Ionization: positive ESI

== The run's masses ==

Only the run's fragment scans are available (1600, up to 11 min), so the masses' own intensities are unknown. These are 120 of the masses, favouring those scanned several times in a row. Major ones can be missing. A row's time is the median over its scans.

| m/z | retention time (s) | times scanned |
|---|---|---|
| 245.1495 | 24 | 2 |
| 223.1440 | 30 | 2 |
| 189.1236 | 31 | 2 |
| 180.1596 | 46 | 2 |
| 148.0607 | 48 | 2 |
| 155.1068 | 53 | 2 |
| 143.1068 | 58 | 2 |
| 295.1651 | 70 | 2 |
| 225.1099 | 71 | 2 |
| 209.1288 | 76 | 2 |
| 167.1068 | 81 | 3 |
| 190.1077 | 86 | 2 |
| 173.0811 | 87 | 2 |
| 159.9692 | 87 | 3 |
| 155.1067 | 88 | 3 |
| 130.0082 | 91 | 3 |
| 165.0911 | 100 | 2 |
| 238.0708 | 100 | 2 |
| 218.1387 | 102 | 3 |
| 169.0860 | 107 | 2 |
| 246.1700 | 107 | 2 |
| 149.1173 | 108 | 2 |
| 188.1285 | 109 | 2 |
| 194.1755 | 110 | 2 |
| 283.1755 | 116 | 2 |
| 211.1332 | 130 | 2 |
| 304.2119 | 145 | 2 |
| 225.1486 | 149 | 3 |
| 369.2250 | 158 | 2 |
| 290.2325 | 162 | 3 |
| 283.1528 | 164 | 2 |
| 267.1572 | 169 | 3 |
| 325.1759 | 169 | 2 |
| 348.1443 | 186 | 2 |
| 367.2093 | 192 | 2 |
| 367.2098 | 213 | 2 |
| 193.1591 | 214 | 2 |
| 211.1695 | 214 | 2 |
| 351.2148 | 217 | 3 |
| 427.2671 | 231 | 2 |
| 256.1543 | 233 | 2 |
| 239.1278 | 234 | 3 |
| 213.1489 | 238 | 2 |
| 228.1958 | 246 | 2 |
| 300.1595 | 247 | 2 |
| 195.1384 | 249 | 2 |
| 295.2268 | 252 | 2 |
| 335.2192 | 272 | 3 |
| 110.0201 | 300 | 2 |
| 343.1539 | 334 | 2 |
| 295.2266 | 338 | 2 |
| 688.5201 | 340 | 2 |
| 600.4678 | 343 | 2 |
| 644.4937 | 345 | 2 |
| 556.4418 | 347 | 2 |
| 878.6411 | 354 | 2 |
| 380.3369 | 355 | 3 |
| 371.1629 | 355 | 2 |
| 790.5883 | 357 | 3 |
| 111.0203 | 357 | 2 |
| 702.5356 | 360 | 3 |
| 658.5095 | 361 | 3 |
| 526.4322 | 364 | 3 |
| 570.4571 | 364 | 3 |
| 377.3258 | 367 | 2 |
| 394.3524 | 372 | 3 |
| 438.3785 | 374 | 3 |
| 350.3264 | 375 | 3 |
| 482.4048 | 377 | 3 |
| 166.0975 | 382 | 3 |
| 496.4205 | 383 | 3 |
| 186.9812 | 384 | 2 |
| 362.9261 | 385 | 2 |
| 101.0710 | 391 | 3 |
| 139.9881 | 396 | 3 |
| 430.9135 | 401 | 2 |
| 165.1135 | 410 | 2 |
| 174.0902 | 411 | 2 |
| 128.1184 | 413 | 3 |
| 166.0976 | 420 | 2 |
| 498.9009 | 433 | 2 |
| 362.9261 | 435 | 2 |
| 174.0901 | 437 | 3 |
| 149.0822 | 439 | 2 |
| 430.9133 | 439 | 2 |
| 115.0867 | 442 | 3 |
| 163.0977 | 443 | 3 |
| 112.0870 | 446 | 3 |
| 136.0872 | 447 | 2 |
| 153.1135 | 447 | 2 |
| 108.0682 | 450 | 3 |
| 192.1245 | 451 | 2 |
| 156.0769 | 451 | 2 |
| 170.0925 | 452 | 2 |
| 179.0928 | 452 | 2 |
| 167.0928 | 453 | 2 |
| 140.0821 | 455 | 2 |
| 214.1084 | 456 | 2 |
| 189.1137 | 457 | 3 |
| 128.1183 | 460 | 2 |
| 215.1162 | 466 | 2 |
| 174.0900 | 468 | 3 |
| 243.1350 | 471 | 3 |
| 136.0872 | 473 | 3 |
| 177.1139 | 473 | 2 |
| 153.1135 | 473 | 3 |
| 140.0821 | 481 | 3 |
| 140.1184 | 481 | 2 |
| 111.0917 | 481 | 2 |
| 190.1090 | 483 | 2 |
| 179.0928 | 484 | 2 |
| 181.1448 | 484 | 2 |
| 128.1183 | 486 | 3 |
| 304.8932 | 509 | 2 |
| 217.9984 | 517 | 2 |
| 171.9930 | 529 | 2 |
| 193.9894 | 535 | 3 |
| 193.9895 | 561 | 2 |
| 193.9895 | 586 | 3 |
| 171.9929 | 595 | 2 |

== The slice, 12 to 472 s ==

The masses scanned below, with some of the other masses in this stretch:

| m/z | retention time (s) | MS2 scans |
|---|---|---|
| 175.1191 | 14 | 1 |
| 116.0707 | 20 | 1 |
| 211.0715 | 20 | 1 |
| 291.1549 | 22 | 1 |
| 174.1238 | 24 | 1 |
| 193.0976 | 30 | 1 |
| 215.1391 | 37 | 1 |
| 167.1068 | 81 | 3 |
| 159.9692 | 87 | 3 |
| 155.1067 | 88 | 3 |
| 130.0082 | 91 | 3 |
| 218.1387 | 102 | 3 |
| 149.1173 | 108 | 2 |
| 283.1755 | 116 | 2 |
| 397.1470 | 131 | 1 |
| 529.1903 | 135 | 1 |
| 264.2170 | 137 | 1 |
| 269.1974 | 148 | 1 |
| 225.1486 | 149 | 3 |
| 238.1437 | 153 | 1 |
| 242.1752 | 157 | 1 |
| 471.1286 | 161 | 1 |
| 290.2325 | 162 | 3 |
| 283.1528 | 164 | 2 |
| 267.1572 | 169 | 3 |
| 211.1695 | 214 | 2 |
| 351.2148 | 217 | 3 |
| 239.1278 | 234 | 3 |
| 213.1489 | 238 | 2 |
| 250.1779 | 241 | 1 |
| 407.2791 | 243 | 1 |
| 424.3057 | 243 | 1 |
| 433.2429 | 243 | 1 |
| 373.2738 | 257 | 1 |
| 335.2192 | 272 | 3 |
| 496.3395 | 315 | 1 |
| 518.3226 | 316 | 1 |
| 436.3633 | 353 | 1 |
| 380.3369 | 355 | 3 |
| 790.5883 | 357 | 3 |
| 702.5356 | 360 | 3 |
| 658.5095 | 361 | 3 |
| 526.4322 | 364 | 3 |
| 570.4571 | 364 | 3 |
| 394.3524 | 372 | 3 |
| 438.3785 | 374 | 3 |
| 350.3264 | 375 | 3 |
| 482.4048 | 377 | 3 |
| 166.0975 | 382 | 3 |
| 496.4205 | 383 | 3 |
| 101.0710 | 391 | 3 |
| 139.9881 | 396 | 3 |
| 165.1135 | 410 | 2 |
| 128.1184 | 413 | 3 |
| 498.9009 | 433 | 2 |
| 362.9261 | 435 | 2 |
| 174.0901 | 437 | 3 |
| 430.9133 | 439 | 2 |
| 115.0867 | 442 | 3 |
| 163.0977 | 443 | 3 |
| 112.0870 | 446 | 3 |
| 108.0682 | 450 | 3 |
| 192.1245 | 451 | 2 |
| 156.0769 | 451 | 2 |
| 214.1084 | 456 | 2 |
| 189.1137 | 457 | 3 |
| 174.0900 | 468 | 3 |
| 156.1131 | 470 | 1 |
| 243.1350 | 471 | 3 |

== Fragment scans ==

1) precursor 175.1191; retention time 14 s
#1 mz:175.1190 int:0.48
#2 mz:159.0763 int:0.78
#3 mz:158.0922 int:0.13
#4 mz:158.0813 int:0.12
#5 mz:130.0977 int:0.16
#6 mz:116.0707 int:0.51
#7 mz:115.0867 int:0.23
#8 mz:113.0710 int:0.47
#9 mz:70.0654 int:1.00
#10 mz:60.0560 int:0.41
The ion is C6H15N4O2+.
Assigned peaks:
- 175.1190 = C6H15N4O2+ (precursor)
- 158.0922 = C6H12N3O2+ (NH3 lost)
- 130.0977 = C5H12N3O+ (CH3NO lost)
- 116.0707 = C5H10NO2+ (CH5N3 lost)
- 115.0867 = C5H11N2O+ (CH4N2O lost)
- 113.0710 = C5H9N2O+ (CH6N2O lost)
- 70.0654 = C4H8N+

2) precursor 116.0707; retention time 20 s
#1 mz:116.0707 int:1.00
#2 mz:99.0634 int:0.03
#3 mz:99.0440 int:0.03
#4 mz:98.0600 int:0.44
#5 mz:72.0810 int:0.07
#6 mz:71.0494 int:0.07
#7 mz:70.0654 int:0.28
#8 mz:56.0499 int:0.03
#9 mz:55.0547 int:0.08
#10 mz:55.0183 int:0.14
The ion is C5H10NO2+.
Assigned peaks:
- 116.0707 = C5H10NO2+ (precursor)
- 99.0440 = C5H7O2+ (NH3 lost)
- 98.0600 = C5H8NO+ (H2O lost)
- 72.0810 = C4H10N+ (CO2 lost)
- 71.0494 = C4H7O+ (CH3NO lost)
- 70.0654 = C4H8N+ (CH2O2 lost)
- 56.0499 = C3H6N+ (C2H4O2 lost)
- 55.0547 = C4H7+ (CH3NO2 lost)
- 55.0183 = C3H3O+ (C2H7NO lost)

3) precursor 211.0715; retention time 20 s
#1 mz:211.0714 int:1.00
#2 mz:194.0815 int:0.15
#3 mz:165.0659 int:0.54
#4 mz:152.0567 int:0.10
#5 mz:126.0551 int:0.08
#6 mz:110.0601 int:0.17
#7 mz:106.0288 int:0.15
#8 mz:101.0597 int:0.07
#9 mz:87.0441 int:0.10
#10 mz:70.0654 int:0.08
C9H11N2O4+; most likely C9H10N2O4 as [M+H]+. No structure assigned.
Structure candidates for C9H10N2O4 [M+H]+, most likely first:
- 0.09 2-hydroxy-3-(pyridine-3-carbonylamino)propanoic acid, O=C(NCC(O)C(=O)O)c1cccnc1
- 0.05 3-hydroxy-2-(pyridin-3-ylformamido)propanoic acid, O=C(NC(CO)C(=O)O)c1cccnc1
- 0.86 something else
Assigned peaks:
- 211.0714 = C9H11N2O4+ (precursor)
- 165.0659 = C8H9N2O2+ (CH2O2 lost)
- 126.0551 = C6H8NO2+ (C3H3NO2 lost)
- 110.0601 = C6H8NO+
- 106.0288 = C6H4NO+
- 101.0597 = C5H9O2+
- 87.0441 = C4H7O2+
- 70.0654 = C4H8N+

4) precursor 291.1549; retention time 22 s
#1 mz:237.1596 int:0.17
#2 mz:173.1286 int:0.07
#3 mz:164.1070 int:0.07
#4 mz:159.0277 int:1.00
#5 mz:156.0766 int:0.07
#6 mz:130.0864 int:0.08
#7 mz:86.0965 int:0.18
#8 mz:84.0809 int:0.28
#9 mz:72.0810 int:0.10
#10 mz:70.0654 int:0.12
C12H23N2O6+; most likely C12H22N2O6 as [M+H]+. No structure assigned.

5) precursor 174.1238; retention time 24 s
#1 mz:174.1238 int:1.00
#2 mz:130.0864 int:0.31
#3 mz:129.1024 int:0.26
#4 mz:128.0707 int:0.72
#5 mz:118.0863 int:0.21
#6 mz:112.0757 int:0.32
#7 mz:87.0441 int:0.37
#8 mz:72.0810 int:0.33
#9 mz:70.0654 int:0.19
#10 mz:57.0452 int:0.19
C7H16N3O2+; most likely C7H15N3O2 as [M+H]+. No structure assigned.
Assigned peaks:
- 174.1238 = C7H16N3O2+ (precursor)
- 130.0864 = C6H12NO2+ (CH4N2 lost)
- 129.1024 = C6H13N2O+ (CH3NO lost)
- 128.0707 = C6H10NO2+ (CH6N2 lost)
- 118.0863 = C5H12NO2+ (C2H4N2 lost)
- 112.0757 = C6H10NO+ (CH6N2O lost)
- 87.0441 = C4H7O2+ (C3H9N3 lost)
- 72.0810 = C4H10N+
- 70.0654 = C4H8N+
- 57.0452 = C2H5N2+

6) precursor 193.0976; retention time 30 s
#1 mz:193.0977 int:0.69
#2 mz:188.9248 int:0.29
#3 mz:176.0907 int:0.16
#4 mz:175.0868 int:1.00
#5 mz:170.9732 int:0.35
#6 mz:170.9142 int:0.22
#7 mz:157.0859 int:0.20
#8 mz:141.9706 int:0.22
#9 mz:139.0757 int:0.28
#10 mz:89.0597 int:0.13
Losses from the precursor: H2O to 175.0868. Low-mass fragments fit 139.0757 C8H11O2+, 89.0597 C4H9O2+.

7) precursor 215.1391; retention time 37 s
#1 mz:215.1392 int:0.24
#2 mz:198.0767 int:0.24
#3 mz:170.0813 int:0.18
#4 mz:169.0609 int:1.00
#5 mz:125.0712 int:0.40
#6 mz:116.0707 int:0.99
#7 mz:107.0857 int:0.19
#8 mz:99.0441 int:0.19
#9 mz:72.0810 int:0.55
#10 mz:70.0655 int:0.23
C10H19N2O3+; most likely C10H18N2O3 as [M+H]+. No structure assigned.
Assigned peaks:
- 215.1392 = C10H19N2O3+ (precursor)
- 170.0813 = C8H12NO3+ (C2H7N lost)
- 125.0712 = C6H9N2O+ (C4H10O2 lost)
- 116.0707 = C5H10NO2+ (C5H9NO lost)
- 107.0857 = C8H11+
- 99.0441 = C5H7O2+
- 72.0810 = C4H10N+
- 70.0655 = C4H8N+

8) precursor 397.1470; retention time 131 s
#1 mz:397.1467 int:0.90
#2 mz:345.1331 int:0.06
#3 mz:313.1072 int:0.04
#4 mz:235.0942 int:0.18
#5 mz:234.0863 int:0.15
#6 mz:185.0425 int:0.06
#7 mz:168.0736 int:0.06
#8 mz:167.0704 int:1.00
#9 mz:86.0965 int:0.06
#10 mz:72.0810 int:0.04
C17H26NaO9+; most likely C17H26O9 as [M+Na]+. No structure assigned.
Structure candidates for C17H26O9 [M+Na]+, most likely first:
- 0.43 Dihydrosyringin, COc1cc(CCCO)cc(OC)c1OC1OC(CO)C(O)C(O)C1O
- 0.57 something else
Assigned peaks:
- 397.1467 = C17H26NaO9+ (precursor)
- 235.0942 = C11H16NaO4+
- 234.0863 = C11H15NaO4+•
- 185.0425 = C6H10NaO5+
- 167.0704 = C9H11O3+

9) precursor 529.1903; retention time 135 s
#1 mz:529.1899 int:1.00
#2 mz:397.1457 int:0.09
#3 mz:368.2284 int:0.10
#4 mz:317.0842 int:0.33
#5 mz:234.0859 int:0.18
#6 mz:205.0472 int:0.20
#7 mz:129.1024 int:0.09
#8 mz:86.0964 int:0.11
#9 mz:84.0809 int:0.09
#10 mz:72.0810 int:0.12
Low-mass fragments fit 129.1024 C6H13N2O+, 86.0964 C5H12N+, 84.0809 C5H10N+, 72.0810 C4H10N+. Often a marker: 86.0964 (leucine or isoleucine immonium), 84.0809 (lysine or pipecolate immonium); isomers are possible.

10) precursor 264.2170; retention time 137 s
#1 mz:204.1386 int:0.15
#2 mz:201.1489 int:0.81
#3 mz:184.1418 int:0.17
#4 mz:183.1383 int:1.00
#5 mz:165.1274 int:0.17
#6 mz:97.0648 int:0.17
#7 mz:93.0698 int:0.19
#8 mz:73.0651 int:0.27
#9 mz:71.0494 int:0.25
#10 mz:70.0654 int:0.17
The ion is C13H30NO4+.
Assigned peaks:
- 201.1489 = C11H21O3+
- 183.1383 = C11H19O2+
- 165.1274 = C11H17O+
- 97.0648 = C6H9O+
- 93.0698 = C7H9+
- 73.0651 = C4H9O+
- 71.0494 = C4H7O+

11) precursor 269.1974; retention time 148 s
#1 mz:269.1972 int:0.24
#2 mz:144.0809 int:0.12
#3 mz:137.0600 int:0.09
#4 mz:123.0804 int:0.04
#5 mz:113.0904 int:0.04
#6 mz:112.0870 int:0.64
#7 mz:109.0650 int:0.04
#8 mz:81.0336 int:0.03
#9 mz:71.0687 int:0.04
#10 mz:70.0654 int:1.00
Ion formula probably C13H25N4O2+.
Assigned peaks:
- 269.1972 = C13H25N4O2+ (precursor)
- 144.0809 = C10H10N+
- 137.0600 = C8H9O2+
- 112.0870 = C5H10N3+
- 109.0650 = C7H9O+
- 70.0654 = C4H8N+

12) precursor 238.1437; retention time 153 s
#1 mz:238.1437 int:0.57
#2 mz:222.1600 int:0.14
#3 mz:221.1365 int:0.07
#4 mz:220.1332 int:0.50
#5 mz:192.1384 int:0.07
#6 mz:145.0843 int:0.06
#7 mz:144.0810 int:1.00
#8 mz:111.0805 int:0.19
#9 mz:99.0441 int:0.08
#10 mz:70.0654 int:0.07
The ion is C13H20NO3+.
Assigned peaks:
- 238.1437 = C13H20NO3+ (precursor)
- 220.1332 = C13H18NO2+ (H2O lost)
- 192.1384 = C12H18NO+ (CH2O2 lost)
- 144.0810 = C10H10N+
- 111.0805 = C7H11O+
- 99.0441 = C5H7O2+
- 70.0654 = C4H8N+

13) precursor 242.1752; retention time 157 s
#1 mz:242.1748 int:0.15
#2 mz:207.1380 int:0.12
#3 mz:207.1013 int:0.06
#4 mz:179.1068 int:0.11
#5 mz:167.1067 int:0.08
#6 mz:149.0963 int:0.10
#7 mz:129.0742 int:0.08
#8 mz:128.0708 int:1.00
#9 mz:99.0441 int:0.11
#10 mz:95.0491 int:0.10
The ion is C13H24NO3+.
Assigned peaks:
- 242.1748 = C13H24NO3+ (precursor)
- 207.1380 = C13H19O2+ (H2O + NH3 lost)
- 179.1068 = C11H15O2+
- 167.1067 = C10H15O2+ (C3H9NO lost)
- 149.0963 = C10H13O+
- 128.0708 = C6H10NO2+
- 99.0441 = C5H7O2+
- 95.0491 = C6H7O+

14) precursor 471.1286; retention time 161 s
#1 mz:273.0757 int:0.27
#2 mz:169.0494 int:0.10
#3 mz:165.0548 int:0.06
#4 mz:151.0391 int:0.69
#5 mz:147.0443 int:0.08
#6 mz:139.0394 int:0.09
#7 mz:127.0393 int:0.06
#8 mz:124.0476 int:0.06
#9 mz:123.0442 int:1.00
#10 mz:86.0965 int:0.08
Ion formula probably C24H23O10+.
Assigned peaks:
- 273.0757 = C15H13O5+
- 169.0494 = C8H9O4+
- 165.0548 = C9H9O3+
- 151.0391 = C8H7O3+
- 147.0443 = C9H7O2+
- 139.0394 = C7H7O3+
- 127.0393 = C6H7O3+
- 123.0442 = C7H7O2+

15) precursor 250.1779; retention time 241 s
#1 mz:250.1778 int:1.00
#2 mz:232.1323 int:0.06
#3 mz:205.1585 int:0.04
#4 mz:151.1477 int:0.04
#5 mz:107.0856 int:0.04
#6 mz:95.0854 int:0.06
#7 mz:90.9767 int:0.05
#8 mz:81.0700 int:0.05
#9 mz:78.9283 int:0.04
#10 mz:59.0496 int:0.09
The ion is C13H25NNaO2+. Another ion of the same compound would help confirm this.

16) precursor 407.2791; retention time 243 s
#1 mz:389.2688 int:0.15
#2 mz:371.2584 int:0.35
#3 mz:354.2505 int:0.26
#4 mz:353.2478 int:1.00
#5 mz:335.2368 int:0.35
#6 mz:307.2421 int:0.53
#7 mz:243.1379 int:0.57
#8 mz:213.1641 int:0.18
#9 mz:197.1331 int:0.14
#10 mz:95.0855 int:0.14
Tentative: 3-alpha-7-beta-12-keto (C24H38O5, [M+H]+), C1CC(C(C)CCC(=O)O)C2(C)C(=O)CC3C(C(O)CC4CC(O)CCC43C)C12, or a close isomer.
Assigned peaks:
- 389.2688 = C24H37O4+ (H2O lost)
- 371.2584 = C24H35O3+ (2 H2O lost)
- 353.2478 = C24H33O2+ (3 H2O lost)
- 335.2368 = C24H31O+
- 307.2421 = C23H31+
- 213.1641 = C16H21+
- 197.1331 = C15H17+
- 95.0855 = C7H11+

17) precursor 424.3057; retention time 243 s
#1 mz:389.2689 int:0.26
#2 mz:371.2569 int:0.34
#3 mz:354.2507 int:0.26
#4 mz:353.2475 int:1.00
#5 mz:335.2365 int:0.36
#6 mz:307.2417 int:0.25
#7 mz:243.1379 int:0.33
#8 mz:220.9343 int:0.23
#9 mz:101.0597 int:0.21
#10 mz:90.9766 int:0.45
Comes out with scan 16, and the two masses fit one molecule, C24H38O5, as [M+H]+ there and [M+NH4]+ here. Going by this scan only: [M+NH4]+ of C24H38O5; best candidate, uncertain: 7-Ketodeoxycholic acid, CC(CCC(=O)O)C1CCC2C3C(=O)CC4CC(O)CCC4(C)C3CC(O)C12C. Class: Steroids and steroid derivatives.
Structure candidates for C24H38O5 [M+NH4]+, most likely first:
- 0.60 7-Ketodeoxycholic acid, CC(CCC(=O)O)C1CCC2C3C(=O)CC4CC(O)CCC4(C)C3CC(O)C12C
- 0.40 something else
Assigned peaks:
- 389.2689 = C24H37O4+ (H2O + NH3 lost)
- 353.2475 = C24H33O2+
- 335.2365 = C24H31O+
- 307.2417 = C23H31+
- 101.0597 = C5H9O2+

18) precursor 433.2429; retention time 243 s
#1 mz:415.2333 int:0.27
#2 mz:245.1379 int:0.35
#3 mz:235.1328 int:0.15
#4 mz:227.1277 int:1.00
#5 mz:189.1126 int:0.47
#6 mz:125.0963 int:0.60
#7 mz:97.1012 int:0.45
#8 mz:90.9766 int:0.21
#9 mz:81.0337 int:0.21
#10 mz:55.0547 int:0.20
Ion formula probably C21H37O9+.
Assigned peaks:
- 415.2333 = C21H35O8+ (H2O lost)
- 245.1379 = C12H21O5+
- 235.1328 = C14H19O3+
- 227.1277 = C12H19O4+
- 189.1126 = C9H17O4+
- 125.0963 = C8H13O+
- 97.1012 = C7H13+
- 81.0337 = C5H5O+
- 55.0547 = C4H7+

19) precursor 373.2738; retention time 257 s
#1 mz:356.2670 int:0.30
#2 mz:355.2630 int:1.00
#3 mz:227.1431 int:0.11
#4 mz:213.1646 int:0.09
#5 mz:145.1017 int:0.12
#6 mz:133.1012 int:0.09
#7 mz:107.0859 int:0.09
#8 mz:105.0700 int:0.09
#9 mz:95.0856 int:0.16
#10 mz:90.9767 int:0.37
[M+H-2H2O]+ of C24H40O5: cholic acid, CC(CCC(=O)O)C1CCC2C3C(O)CC4CC(O)CCC4(C)C3CC(O)C12C, or an isomer much like it.
Structure candidates for C24H40O5 [M+H-2H2O]+, most likely first:
- 0.46 cholic acid, CC(CCC(=O)O)C1CCC2C3C(O)CC4CC(O)CCC4(C)C3CC(O)C12C
- 0.04 3alpha,12alpha,15alpha-Trihydroxy-5beta-cholan-24-oic Acid, CC(CCC(=O)O)C1CC(O)C2C3CCC4CC(O)CCC4(C)C3CC(O)C12C
- 0.03 avicholic acid, CC(CCC(=O)O)C1C(O)CC2C3C(O)CC4CC(O)CCC4(C)C3CCC21C
- 0.47 something else
Assigned peaks:
- 355.2630 = C24H35O2+ (H2O lost)
- 227.1431 = C16H19O+
- 213.1646 = C16H21+
- 145.1017 = C11H13+
- 133.1012 = C10H13+
- 107.0859 = C8H11+
- 105.0700 = C8H9+
- 95.0856 = C7H11+

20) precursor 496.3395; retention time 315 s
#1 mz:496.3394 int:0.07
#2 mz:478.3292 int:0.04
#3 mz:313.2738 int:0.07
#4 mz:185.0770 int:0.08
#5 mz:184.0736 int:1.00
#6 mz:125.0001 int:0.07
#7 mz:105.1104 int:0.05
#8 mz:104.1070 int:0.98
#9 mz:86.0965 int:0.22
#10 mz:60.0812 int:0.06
Level 3: LPC 16:0 | C24H50NO7P | [M+H]+.
Assigned peaks:
- 496.3394 = C24H51NO7P+ (precursor)
- 313.2738 = C19H37O3+
- 184.0736 = C5H15NO4P+
- 125.0001 = C2H6O4P+
- 104.1070 = C5H14NO+
- 86.0965 = C5H12N+
- 60.0812 = C3H10N+

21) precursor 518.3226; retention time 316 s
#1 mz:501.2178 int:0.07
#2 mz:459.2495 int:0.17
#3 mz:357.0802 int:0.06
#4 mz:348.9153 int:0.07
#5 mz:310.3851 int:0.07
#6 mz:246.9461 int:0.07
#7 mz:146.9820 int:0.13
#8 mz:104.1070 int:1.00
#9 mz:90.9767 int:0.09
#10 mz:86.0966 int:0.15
Appears at about the same time as scan 20, and the two masses fit one molecule, C24H50NO7P, as [M+H]+ there and [M+Na]+ here. Likely the lipid LPC 16:0 (C24H50NO7P, [M+Na]+). Another ion of the same compound would help confirm this.
Assigned peaks:
- 459.2495 = C21H41NaO7P+ (C3H9N lost)
- 146.9820 = C2H5NaO4P+
- 104.1070 = C5H14NO+
- 86.0966 = C5H12N+

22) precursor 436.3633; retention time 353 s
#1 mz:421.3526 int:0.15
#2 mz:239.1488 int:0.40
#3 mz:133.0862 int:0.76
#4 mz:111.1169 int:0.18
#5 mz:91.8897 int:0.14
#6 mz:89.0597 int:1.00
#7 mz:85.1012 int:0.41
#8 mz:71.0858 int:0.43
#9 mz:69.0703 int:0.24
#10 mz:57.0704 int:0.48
C23H50NO6+; most likely C23H46O6 as [M+NH4]+. No structure assigned.
Structure candidates for C23H46O6 [M+NH4]+, most likely first:
- 0.07 CCCCCCCCCCCC1COCCOCCOCCOCCOCCO1 (in silico)
- 0.05 CCCCCCCCCCCC=COCCOCCOCCOCCOCCO (in silico)
- 0.88 something else
Assigned peaks:
- 239.1488 = C10H23O6+
- 111.1169 = C8H15+
- 85.1012 = C6H13+
- 71.0858 = C5H11+
- 69.0703 = C5H9+
- 57.0704 = C4H9+

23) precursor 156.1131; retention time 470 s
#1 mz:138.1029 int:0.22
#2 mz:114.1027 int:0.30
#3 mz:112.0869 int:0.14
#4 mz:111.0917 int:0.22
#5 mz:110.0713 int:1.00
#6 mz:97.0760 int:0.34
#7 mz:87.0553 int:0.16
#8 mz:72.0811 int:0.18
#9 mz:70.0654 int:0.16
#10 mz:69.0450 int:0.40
C7H14N3O+; most likely C7H13N3O as [M+H]+. No structure assigned.
Assigned peaks:
- 138.1029 = C7H12N3+ (H2O lost)
- 114.1027 = C5H12N3+ (C2H2O lost)
- 112.0869 = C5H10N3+ (C2H4O lost)
- 111.0917 = C6H11N2+ (CH3NO lost)
- 110.0713 = C5H8N3+ (C2H6O lost)
- 97.0760 = C5H9N2+ (C2H5NO lost)
- 87.0553 = C3H7N2O+ (C4H7N lost)
- 72.0811 = C4H10N+ (C3H4N2O lost)
- 70.0654 = C4H8N+ (C3H6N2O lost)
- 69.0450 = C3H5N2+ (C4H9NO lost)

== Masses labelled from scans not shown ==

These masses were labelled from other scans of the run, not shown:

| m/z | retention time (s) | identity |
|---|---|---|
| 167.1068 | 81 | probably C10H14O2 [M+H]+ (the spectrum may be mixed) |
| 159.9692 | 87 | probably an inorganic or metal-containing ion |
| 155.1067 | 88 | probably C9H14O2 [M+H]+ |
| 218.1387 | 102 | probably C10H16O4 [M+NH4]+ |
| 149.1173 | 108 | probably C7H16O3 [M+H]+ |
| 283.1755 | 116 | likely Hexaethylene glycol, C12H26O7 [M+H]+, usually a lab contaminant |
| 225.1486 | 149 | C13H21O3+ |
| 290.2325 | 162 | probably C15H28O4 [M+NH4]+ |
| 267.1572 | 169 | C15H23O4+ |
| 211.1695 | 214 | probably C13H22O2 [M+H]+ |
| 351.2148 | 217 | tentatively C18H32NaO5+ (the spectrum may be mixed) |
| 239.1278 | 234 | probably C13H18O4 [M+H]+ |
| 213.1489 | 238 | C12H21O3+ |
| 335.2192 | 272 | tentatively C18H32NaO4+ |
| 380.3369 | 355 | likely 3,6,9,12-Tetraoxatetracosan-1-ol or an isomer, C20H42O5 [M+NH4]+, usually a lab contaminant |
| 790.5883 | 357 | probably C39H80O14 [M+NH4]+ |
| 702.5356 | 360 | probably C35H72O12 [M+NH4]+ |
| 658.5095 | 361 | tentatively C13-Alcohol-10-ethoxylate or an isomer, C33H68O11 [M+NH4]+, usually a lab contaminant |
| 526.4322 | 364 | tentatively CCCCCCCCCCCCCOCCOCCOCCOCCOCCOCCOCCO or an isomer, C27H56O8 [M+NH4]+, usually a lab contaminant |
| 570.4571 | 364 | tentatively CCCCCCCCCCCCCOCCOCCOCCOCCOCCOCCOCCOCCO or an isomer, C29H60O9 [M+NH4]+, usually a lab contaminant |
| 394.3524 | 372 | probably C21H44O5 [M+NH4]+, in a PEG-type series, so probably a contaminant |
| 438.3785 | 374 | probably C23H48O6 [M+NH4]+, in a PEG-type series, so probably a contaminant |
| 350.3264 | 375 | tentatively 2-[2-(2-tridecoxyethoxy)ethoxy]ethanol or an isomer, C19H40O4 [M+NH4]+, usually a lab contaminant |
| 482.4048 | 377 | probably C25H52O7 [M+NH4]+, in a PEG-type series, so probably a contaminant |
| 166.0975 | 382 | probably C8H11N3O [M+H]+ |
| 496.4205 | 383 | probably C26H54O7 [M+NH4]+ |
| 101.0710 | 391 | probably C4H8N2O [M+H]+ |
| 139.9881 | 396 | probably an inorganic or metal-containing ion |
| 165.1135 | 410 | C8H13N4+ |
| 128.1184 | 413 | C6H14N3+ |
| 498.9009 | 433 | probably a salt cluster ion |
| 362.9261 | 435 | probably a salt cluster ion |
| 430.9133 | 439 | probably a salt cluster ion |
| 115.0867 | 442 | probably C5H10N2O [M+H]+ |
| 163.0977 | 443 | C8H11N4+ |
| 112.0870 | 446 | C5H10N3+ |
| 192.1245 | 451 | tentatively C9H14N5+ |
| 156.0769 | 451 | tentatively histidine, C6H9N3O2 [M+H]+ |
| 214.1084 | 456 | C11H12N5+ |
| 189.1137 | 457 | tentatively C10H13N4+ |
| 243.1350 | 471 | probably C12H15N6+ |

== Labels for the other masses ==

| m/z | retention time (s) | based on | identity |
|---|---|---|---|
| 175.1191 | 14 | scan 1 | C6H15N4O2+ |
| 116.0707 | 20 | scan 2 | C5H10NO2+ |
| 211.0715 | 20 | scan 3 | probably C9H10N2O4 [M+H]+ |
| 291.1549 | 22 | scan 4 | probably C12H22N2O6 [M+H]+ |
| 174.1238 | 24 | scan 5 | probably C7H15N3O2 [M+H]+ |
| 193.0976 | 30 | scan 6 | unlabelled |
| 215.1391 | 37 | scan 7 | probably C10H18N2O3 [M+H]+ |
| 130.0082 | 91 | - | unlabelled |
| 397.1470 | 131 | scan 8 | probably C17H26O9 [M+Na]+ |
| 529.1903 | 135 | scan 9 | unlabelled |
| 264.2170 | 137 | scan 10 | C13H30NO4+ |
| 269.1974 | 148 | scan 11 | tentatively C13H25N4O2+ |
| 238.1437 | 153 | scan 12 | C13H20NO3+ |
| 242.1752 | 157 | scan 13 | C13H24NO3+ |
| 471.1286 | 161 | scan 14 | tentatively C24H23O10+ |
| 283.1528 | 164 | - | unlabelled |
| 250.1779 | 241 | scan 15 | probably C13H25NNaO2+ |
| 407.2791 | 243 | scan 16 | tentatively 3-alpha-7-beta-12-keto or an isomer, C24H38O5 [M+H]+ |
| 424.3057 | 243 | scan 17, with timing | tentatively 7-Ketodeoxycholic acid, C24H38O5 [M+NH4]+, though it may just be [M+NH4]+ of the molecule that gives 407.2791 (tentatively 3-alpha-7-beta-12-keto or an isomer) |
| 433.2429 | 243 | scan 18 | tentatively C21H37O9+ |
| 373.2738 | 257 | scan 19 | cholic acid or an isomer, C24H40O5 [M+H-2H2O]+ |
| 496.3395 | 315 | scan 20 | LPC 16:0, C24H50NO7P [M+H]+ |
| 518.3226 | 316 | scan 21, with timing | probably [M+Na]+ of the molecule that gives 496.3395 (LPC 16:0) |
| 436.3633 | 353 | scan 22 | probably C23H46O6 [M+NH4]+ |
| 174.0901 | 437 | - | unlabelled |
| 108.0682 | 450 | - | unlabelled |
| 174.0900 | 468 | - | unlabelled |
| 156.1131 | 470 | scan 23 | probably C7H13N3O [M+H]+ |

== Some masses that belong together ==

- At 315 s, 2 masses probably come from one molecule, LPC 16:0 (C24H50NO7P): 496.3395 [M+H]+ and 518.3226 [M+Na]+.